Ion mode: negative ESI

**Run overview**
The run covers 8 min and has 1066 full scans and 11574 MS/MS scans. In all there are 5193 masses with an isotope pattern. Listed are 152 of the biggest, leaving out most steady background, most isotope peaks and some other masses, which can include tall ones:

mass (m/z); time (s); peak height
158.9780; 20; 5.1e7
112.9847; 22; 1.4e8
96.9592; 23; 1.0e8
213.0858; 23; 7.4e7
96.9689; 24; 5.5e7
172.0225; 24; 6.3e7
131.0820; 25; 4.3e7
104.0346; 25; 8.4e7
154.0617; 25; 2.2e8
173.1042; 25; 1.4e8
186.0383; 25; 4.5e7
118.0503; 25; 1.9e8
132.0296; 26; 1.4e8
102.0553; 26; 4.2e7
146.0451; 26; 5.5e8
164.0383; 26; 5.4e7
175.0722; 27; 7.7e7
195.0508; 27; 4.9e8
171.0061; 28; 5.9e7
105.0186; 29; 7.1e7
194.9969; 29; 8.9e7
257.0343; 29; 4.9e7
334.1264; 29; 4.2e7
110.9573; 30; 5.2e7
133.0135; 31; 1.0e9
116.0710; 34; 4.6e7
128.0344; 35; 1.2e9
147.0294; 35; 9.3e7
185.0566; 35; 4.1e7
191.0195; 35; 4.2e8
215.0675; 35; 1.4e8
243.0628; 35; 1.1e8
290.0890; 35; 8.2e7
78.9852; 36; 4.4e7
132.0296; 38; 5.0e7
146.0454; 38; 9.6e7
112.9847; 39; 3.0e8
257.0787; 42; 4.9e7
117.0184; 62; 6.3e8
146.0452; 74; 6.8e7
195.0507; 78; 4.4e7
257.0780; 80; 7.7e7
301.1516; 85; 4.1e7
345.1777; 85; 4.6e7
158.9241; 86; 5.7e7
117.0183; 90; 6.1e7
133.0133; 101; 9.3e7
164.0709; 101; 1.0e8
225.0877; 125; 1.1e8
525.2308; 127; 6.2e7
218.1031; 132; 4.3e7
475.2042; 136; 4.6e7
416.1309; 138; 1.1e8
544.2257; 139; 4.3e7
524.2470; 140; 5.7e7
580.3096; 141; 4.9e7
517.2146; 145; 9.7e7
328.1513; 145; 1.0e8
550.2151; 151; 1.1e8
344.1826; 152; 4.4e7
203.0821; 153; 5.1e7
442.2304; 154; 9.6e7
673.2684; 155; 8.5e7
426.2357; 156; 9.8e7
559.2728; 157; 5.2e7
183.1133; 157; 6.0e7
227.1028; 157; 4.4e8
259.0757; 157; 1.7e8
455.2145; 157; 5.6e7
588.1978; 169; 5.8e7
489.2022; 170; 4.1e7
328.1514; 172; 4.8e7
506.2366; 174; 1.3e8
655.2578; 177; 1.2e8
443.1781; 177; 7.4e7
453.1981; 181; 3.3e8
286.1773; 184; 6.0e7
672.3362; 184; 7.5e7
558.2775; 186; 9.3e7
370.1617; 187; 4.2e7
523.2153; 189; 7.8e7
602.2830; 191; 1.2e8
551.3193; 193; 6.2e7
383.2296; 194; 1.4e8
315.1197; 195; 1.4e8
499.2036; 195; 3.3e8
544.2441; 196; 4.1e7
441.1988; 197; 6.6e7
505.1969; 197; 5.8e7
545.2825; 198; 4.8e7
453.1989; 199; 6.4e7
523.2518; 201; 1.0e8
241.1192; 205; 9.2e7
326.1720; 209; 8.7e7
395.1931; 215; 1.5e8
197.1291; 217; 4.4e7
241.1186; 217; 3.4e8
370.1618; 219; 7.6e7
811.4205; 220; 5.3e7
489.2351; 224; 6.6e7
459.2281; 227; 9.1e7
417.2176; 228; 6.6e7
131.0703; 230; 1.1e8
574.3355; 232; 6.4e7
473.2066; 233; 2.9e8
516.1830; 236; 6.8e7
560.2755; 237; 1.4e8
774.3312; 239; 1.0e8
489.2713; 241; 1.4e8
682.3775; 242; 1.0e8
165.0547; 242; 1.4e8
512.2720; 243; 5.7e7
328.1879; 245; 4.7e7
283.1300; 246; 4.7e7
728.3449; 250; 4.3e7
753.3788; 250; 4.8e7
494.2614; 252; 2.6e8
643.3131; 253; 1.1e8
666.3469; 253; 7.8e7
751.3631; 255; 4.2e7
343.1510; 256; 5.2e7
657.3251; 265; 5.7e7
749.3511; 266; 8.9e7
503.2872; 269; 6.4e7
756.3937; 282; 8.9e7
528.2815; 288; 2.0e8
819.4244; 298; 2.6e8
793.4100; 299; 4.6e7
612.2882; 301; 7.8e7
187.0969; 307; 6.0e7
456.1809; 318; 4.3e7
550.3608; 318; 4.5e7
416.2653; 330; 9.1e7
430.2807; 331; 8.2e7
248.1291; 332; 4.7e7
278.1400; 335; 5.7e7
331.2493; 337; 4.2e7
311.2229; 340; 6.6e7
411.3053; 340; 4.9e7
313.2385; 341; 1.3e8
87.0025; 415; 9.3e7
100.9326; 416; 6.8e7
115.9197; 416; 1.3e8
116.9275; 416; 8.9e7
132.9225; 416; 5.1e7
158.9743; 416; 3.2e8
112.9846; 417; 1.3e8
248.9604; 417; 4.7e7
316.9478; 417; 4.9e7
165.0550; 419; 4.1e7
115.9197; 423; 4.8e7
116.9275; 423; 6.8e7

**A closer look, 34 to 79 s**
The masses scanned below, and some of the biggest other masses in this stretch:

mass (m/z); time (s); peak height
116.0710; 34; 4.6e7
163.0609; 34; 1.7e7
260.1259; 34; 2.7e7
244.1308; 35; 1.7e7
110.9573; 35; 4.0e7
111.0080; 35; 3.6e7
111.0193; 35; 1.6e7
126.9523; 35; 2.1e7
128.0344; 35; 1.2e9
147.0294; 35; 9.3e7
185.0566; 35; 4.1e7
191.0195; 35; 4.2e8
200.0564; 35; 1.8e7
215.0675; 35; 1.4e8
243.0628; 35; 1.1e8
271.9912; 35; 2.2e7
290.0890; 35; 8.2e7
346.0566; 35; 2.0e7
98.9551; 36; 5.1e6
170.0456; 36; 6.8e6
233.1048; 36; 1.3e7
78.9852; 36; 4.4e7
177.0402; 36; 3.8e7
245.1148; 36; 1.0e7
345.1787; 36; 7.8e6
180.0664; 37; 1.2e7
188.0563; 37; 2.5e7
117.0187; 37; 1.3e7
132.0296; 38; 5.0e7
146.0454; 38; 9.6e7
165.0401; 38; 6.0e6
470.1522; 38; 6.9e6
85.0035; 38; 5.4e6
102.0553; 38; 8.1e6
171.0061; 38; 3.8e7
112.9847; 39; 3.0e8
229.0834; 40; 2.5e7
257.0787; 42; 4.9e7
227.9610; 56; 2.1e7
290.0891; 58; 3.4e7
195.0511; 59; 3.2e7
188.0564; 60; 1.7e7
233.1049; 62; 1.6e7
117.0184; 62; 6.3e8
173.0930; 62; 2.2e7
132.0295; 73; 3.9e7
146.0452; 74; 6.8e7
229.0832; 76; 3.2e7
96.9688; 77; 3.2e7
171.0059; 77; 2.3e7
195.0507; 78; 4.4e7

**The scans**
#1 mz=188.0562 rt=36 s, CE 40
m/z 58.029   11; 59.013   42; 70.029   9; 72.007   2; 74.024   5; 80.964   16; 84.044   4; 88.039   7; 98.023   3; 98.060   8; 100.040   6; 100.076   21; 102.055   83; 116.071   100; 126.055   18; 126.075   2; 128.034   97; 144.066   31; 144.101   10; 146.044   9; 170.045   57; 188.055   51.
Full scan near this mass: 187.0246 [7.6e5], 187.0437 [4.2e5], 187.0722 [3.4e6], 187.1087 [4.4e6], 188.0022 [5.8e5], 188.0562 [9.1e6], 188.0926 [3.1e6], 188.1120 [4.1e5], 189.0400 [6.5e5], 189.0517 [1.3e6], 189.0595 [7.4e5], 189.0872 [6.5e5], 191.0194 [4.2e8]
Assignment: The ion is C7H10NO5-. (p = 1.00). Class: Carboxylic acids and derivatives.
Peak assignments:
  m/z 58.029 C2H4NO-
  m/z 59.013 C2H3O2-
  m/z 70.029 C3H4NO-
  m/z 74.024 C2H4NO2-
  m/z 84.044 C4H6NO-
  m/z 88.039 C3H6NO2-
  m/z 98.060 C5H8NO- loss of C2H2O4
  m/z 100.040 C4H6NO2- loss of C3H4O3
  m/z 100.076 C5H10NO- loss of C2O4
  m/z 102.055 C4H8NO2- loss of C3H2O3
  m/z 116.071 C5H10NO2- loss of C2O3
  m/z 126.055 C6H8NO2- loss of CH2O3
  m/z 128.034 C5H6NO3- loss of C2H4O2
  m/z 144.066 C6H10NO3- loss of CO2
  m/z 146.044 C5H8NO4- loss of C2H2O
  m/z 170.045 C7H8NO4- loss of H2O
  m/z 188.055 C7H10NO5- precursor

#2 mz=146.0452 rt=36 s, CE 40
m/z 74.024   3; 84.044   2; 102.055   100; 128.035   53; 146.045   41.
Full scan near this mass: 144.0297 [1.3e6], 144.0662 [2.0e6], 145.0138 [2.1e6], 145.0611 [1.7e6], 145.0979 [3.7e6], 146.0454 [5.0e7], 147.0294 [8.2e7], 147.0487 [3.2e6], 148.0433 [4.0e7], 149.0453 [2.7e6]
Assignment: The ion is C5H8NO4-. (p = 1.00). Class: Carboxylic acids and derivatives. May be an in-source fragment.
Peak assignments:
  m/z 102.055 C4H8NO2- loss of CO2
  m/z 128.035 C5H6NO3- loss of H2O
  m/z 146.045 C5H8NO4- precursor

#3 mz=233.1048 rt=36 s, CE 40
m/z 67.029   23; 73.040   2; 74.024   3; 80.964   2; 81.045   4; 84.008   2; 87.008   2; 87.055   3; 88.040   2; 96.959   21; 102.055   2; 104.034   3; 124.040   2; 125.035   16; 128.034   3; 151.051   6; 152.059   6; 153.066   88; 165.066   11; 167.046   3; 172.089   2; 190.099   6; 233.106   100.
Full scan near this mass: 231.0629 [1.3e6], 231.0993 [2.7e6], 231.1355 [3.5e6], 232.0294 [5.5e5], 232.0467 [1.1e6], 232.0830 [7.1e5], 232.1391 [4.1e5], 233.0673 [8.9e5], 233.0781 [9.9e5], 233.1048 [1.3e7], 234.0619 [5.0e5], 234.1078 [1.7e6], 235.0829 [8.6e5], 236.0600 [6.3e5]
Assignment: [M-H]- of C9H16N2O5; a weak lead is H-val-asp-oh, CC(C)C(N)C(=O)NC(CC(=O)O)C(=O)O or something close to it. (p = 0.52) Class: Carboxylic acids and derivatives. The selected precursor is its M+2 isotope peak.

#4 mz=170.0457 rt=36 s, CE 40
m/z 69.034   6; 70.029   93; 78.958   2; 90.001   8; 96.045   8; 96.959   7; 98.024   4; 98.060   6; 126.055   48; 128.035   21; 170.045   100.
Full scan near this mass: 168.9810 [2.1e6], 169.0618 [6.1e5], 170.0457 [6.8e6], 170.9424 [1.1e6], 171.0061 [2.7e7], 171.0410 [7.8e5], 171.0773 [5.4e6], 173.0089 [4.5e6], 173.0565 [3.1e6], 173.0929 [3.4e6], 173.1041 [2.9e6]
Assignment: The ion is C7H8NO4-. (p = 1.00).
Peak assignments:
  m/z 69.034 C4H5O-
  m/z 70.029 C3H4NO-
  m/z 96.045 C5H6NO- loss of C2H2O3
  m/z 98.024 C4H4NO2- loss of C3H4O2
  m/z 98.060 C5H8NO- loss of C2O3
  m/z 126.055 C6H8NO2- loss of CO2
  m/z 128.035 C5H6NO3- loss of C2H2O
  m/z 170.045 C7H8NO4- precursor

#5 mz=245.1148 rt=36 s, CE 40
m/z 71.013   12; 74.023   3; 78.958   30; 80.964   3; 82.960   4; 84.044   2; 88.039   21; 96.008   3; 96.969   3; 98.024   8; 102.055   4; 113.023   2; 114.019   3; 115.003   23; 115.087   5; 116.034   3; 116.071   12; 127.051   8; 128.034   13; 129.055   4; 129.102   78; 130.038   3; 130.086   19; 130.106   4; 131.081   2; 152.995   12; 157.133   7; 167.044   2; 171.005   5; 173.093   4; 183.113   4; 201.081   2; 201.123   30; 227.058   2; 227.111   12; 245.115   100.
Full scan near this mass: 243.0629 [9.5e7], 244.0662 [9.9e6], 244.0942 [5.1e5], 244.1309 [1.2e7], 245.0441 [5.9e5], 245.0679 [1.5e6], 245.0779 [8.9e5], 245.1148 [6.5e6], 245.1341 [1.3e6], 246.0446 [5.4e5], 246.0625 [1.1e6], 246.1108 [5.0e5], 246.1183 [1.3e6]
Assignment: Mass differences fit CO2 to 201.123, C5H7NO3 to 116.071. By mass alone: 128.034 C5H6NO3-, 116.071 C5H10NO2-, 115.087 C5H11N2O-, 115.003 C4H3O4-, 102.055 C4H8NO2-, 98.024 C4H4NO2-, 88.039 C3H6NO2-, 71.013 C3H3O2-.

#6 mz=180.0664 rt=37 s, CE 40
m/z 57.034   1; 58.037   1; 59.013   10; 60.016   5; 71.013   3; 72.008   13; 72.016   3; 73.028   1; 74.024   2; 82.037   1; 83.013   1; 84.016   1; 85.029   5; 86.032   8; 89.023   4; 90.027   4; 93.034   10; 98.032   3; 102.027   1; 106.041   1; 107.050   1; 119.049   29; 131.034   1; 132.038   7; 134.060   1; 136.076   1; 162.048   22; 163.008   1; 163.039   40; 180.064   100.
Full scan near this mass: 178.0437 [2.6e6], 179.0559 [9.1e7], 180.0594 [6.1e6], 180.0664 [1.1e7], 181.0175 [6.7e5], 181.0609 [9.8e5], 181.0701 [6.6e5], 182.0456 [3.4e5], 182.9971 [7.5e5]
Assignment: The ion is C9H10NO3-. (p = 1.00). Class: Carboxylic acids and derivatives.
Peak assignments:
  m/z 59.013 C2H3O2-
  m/z 71.013 C3H3O2-
  m/z 72.008 C2H2NO2-
  m/z 74.024 C2H4NO2-
  m/z 85.029 C4H5O2- loss of C5H5NO
  m/z 89.023 C3H5O3- loss of C6H5N
  m/z 93.034 C6H5O- loss of C3H5NO2
  m/z 119.049 C8H7O- loss of CH3NO2
  m/z 163.039 C9H7O3- loss of NH3
  m/z 180.064 C9H10NO3- precursor

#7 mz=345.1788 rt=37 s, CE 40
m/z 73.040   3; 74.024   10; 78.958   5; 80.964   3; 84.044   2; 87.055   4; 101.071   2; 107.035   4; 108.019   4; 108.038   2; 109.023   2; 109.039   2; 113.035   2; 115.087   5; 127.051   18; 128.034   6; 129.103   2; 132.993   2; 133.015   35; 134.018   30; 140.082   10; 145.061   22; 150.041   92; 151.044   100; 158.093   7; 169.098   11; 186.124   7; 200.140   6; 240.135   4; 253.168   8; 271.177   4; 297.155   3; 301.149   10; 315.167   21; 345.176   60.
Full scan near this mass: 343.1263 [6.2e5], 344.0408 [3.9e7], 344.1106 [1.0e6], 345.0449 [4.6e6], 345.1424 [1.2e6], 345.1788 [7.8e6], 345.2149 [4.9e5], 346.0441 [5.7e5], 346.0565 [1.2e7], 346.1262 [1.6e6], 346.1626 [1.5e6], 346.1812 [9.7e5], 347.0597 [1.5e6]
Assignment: Mass differences fit CH2O to 315.167. By mass alone: 74.024 C2H4NO2-.

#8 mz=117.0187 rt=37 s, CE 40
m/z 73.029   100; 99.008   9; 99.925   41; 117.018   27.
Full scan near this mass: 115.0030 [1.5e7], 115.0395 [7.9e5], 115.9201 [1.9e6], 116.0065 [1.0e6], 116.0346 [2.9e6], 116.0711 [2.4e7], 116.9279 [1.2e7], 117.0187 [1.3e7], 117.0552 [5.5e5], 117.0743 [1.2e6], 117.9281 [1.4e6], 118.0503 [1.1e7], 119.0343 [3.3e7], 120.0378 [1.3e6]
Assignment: The ion is C4H5O4-. (p = 1.00).
Peak assignments:
  m/z 73.029 C3H5O2- loss of CO2
  m/z 99.008 C4H3O3- loss of H2O
  m/z 117.018 C4H5O4- precursor

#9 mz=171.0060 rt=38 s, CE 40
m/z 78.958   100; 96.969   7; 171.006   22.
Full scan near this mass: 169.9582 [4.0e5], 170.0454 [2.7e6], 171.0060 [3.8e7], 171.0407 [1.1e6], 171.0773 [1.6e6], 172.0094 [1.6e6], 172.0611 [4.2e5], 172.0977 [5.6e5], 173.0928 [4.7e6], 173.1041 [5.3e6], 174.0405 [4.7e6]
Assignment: Likely formula C3H9O6P ([M-H]-, ion C3H8O6P-). (p = 1.00).
Structure candidates for C3H9O6P [M-H]-, most likely first:
  18% Glycerol 3-phosphate, O=P(O)(O)OCC(O)CO
  18% Glycerol 2-phosphate, O=P(O)(O)OC(CO)CO
  64% not listed
Peak assignments:
  m/z 78.958 O3P- loss of C3H8O3
  m/z 96.969 H2O4P- loss of C3H6O2
  m/z 171.006 C3H8O6P- precursor

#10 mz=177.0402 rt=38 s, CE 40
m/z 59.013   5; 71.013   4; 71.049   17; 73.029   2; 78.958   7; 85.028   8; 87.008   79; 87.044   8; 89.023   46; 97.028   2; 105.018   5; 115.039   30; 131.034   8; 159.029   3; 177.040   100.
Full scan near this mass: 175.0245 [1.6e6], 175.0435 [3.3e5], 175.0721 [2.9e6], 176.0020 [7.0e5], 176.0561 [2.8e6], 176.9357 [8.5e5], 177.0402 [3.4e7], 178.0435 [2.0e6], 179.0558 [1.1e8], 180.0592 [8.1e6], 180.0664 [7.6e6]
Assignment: The ion is C6H9O6-. (p = 1.00).
Peak assignments:
  m/z 59.013 C2H3O2-
  m/z 71.013 C3H3O2-
  m/z 71.049 C4H7O-
  m/z 85.028 C4H5O2- loss of C2H4O4
  m/z 87.008 C3H3O3- loss of C3H6O3
  m/z 87.044 C4H7O2- loss of C2H2O4
  m/z 89.023 C3H5O3- loss of C3H4O3
  m/z 105.018 C3H5O4- loss of C3H4O2
  m/z 115.039 C5H7O3- loss of CH2O3
  m/z 131.034 C5H7O4- loss of CH2O2
  m/z 177.040 C6H9O6- precursor

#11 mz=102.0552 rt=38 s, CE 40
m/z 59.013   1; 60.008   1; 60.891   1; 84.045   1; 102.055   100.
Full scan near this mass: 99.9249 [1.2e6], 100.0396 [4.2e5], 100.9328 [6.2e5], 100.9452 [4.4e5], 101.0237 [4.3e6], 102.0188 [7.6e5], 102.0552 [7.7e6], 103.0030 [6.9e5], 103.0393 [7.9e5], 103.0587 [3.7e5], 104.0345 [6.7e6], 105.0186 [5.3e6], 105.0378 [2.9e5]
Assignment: Appears at about the same time as scan 2, whose fragments include this mass, so it may be a piece broken off in the ion source. From this scan alone: The ion is C4H8NO2-. May be an in-source fragment. (p = 0.99).
Peak assignments:
  m/z 59.013 C2H3O2- loss of C2H5N
  m/z 60.008 CH2NO2- loss of C3H6
  m/z 84.045 C4H6NO- loss of H2O
  m/z 102.055 C4H8NO2- precursor

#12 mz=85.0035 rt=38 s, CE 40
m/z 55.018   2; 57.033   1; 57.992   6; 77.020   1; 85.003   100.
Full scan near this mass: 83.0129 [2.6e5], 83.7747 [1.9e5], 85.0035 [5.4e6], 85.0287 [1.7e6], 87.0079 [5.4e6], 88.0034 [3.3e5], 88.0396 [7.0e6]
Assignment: Likely formula C2H2N2O2 ([M-H]-, ion C2HN2O2-). (p = 0.99).
Structure candidates for C2H2N2O2 [M-H]-, most likely first:
  15% 1-cyano-N-hydroxyformamide, N#CC(=O)NO
  6% 1,2,4-oxadiazol-3-one, O=c1nco[nH]1
  3% 1,2,5-oxadiazol-3-one, Oc1cnon1 (in silico)
  76% not listed
Peak assignments:
  m/z 57.992 CNO2- loss of HCN
  m/z 85.003 C2HN2O2- precursor

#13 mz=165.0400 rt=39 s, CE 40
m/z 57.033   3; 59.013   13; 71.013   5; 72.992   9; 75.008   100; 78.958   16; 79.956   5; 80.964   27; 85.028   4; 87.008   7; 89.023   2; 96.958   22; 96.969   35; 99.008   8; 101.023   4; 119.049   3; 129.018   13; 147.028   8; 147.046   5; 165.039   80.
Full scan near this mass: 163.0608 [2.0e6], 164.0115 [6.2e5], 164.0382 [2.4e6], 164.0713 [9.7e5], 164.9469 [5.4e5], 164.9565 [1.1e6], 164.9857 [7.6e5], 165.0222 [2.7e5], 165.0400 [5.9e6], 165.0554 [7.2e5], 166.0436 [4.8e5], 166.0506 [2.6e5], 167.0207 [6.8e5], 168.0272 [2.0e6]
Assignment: The ion is C5H9O6-. (p = 1.00). Class: Organooxygen compounds.
Peak assignments:
  m/z 59.013 C2H3O2-
  m/z 71.013 C3H3O2- loss of C2H6O4
  m/z 72.992 C2HO3- loss of C3H8O3
  m/z 75.008 C2H3O3- loss of C3H6O3
  m/z 85.028 C4H5O2- loss of CH4O4
  m/z 87.008 C3H3O3- loss of C2H6O3
  m/z 99.008 C4H3O3-
  m/z 129.018 C5H5O4- loss of 2 H2O
  m/z 147.028 C5H7O5- loss of H2O
  m/z 165.039 C5H9O6- precursor

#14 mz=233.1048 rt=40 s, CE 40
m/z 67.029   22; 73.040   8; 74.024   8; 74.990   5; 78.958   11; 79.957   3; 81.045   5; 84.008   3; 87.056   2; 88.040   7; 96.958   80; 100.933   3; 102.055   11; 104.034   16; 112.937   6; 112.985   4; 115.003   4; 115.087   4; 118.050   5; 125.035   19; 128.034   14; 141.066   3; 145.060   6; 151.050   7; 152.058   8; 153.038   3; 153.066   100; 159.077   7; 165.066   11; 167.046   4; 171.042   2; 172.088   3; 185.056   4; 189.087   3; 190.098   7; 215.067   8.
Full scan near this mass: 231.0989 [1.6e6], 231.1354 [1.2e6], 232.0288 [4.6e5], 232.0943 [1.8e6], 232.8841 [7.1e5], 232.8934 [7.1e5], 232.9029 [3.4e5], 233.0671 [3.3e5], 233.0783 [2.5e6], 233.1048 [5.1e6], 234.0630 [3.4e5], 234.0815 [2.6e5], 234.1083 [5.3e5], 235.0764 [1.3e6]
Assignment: By mass alone: 102.055 C4H8NO2-, 88.040 C3H6NO2-, 74.024 C2H4NO2-, 73.040 C2H5N2O-, 67.029 C3H3N2-.

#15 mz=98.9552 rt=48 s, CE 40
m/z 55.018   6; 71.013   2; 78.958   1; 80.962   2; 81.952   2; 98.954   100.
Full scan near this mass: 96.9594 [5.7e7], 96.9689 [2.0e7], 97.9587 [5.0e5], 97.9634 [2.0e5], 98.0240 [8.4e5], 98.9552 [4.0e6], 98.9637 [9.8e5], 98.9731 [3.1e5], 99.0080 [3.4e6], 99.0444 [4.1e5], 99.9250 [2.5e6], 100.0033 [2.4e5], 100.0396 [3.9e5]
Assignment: Unassigned. The spectrum may be mixed.

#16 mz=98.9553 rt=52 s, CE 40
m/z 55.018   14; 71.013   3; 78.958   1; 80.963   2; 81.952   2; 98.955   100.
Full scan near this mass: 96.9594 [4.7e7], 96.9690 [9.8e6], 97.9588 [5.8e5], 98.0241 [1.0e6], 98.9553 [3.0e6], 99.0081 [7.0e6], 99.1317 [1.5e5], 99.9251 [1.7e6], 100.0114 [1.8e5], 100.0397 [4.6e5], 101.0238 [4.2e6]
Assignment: Unknown. The spectrum may be mixed.

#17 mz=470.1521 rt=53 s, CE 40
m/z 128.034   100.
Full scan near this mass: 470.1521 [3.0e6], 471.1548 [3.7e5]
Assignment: Tentative composition C17H28NO14-. (p = 0.67).
Structure candidates for C17H29NO14 [M-H]-, most likely first:
  23% NC(CCC(=O)OCC1OC(OC2C(CO)OC(O)C(O)C2O)C(O)C(O)C1O)C(=O)O
  3% NC(CCC(=O)OCC1OC(OC2(CO)OC(CO)C(O)C2O)C(O)C(O)C1O)C(=O)O
  74% not listed
Peak assignments:
  m/z 128.034 C5H6NO3-

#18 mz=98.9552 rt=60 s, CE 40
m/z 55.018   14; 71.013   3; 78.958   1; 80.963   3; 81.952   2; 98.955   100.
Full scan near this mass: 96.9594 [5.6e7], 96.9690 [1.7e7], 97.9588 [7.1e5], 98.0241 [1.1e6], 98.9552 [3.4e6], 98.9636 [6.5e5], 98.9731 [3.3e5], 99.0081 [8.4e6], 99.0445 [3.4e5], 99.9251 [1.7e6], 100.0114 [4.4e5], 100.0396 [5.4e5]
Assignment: Unknown. The spectrum may be mixed.

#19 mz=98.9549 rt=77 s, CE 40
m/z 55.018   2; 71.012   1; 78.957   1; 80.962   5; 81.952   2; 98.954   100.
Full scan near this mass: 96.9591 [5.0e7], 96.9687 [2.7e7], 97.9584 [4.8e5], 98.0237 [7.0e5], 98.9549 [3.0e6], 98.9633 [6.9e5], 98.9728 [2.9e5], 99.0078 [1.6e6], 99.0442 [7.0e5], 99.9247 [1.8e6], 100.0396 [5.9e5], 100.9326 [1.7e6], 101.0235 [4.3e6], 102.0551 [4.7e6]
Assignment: Unassigned. The spectrum may be mixed.

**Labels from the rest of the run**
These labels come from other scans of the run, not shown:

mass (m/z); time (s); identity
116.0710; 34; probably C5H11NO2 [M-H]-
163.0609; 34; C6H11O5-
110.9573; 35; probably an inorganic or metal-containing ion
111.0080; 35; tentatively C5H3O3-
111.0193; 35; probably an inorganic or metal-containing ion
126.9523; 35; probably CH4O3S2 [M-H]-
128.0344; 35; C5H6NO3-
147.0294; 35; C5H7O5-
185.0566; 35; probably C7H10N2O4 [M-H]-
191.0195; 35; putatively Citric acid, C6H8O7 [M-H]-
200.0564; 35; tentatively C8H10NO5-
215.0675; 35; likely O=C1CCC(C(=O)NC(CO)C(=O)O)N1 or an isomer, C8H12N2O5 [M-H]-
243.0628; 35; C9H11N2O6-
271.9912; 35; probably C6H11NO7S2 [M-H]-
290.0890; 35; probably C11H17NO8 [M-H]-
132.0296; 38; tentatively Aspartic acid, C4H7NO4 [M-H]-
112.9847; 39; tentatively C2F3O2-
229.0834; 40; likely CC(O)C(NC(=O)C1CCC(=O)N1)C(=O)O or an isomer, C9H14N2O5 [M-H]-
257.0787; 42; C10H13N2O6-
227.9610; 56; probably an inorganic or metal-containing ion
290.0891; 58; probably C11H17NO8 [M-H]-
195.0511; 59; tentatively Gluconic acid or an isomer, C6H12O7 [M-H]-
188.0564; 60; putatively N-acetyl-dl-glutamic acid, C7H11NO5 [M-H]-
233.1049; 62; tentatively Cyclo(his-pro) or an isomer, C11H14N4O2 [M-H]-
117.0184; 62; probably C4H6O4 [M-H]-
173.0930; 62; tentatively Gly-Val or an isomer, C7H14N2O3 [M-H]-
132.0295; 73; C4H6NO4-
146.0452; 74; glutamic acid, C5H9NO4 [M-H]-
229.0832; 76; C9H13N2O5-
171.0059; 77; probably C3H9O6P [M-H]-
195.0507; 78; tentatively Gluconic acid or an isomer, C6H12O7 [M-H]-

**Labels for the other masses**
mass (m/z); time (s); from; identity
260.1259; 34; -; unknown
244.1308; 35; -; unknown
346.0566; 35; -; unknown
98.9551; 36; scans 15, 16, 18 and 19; unknown
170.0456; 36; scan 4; C7H8NO4-
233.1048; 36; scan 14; unknown
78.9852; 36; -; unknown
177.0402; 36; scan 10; C6H9O6-
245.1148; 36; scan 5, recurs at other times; unknown (perhaps background, or a peak's tail)
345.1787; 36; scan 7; unknown
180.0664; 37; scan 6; C9H10NO3-
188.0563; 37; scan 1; C7H10NO5-
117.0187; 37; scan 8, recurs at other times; C4H5O4- (perhaps background, or a peak's tail)
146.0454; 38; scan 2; C5H8NO4-
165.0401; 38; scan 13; C5H9O6-
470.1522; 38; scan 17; tentatively C17H28NO14-
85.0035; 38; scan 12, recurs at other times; probably C2H2N2O2 [M-H]- (perhaps background, or a peak's tail)
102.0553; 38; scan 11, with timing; C4H8NO2-, probably an in-source fragment of the molecule that gives 146.0454 (C5H8NO4-)
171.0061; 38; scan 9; probably C3H9O6P [M-H]-
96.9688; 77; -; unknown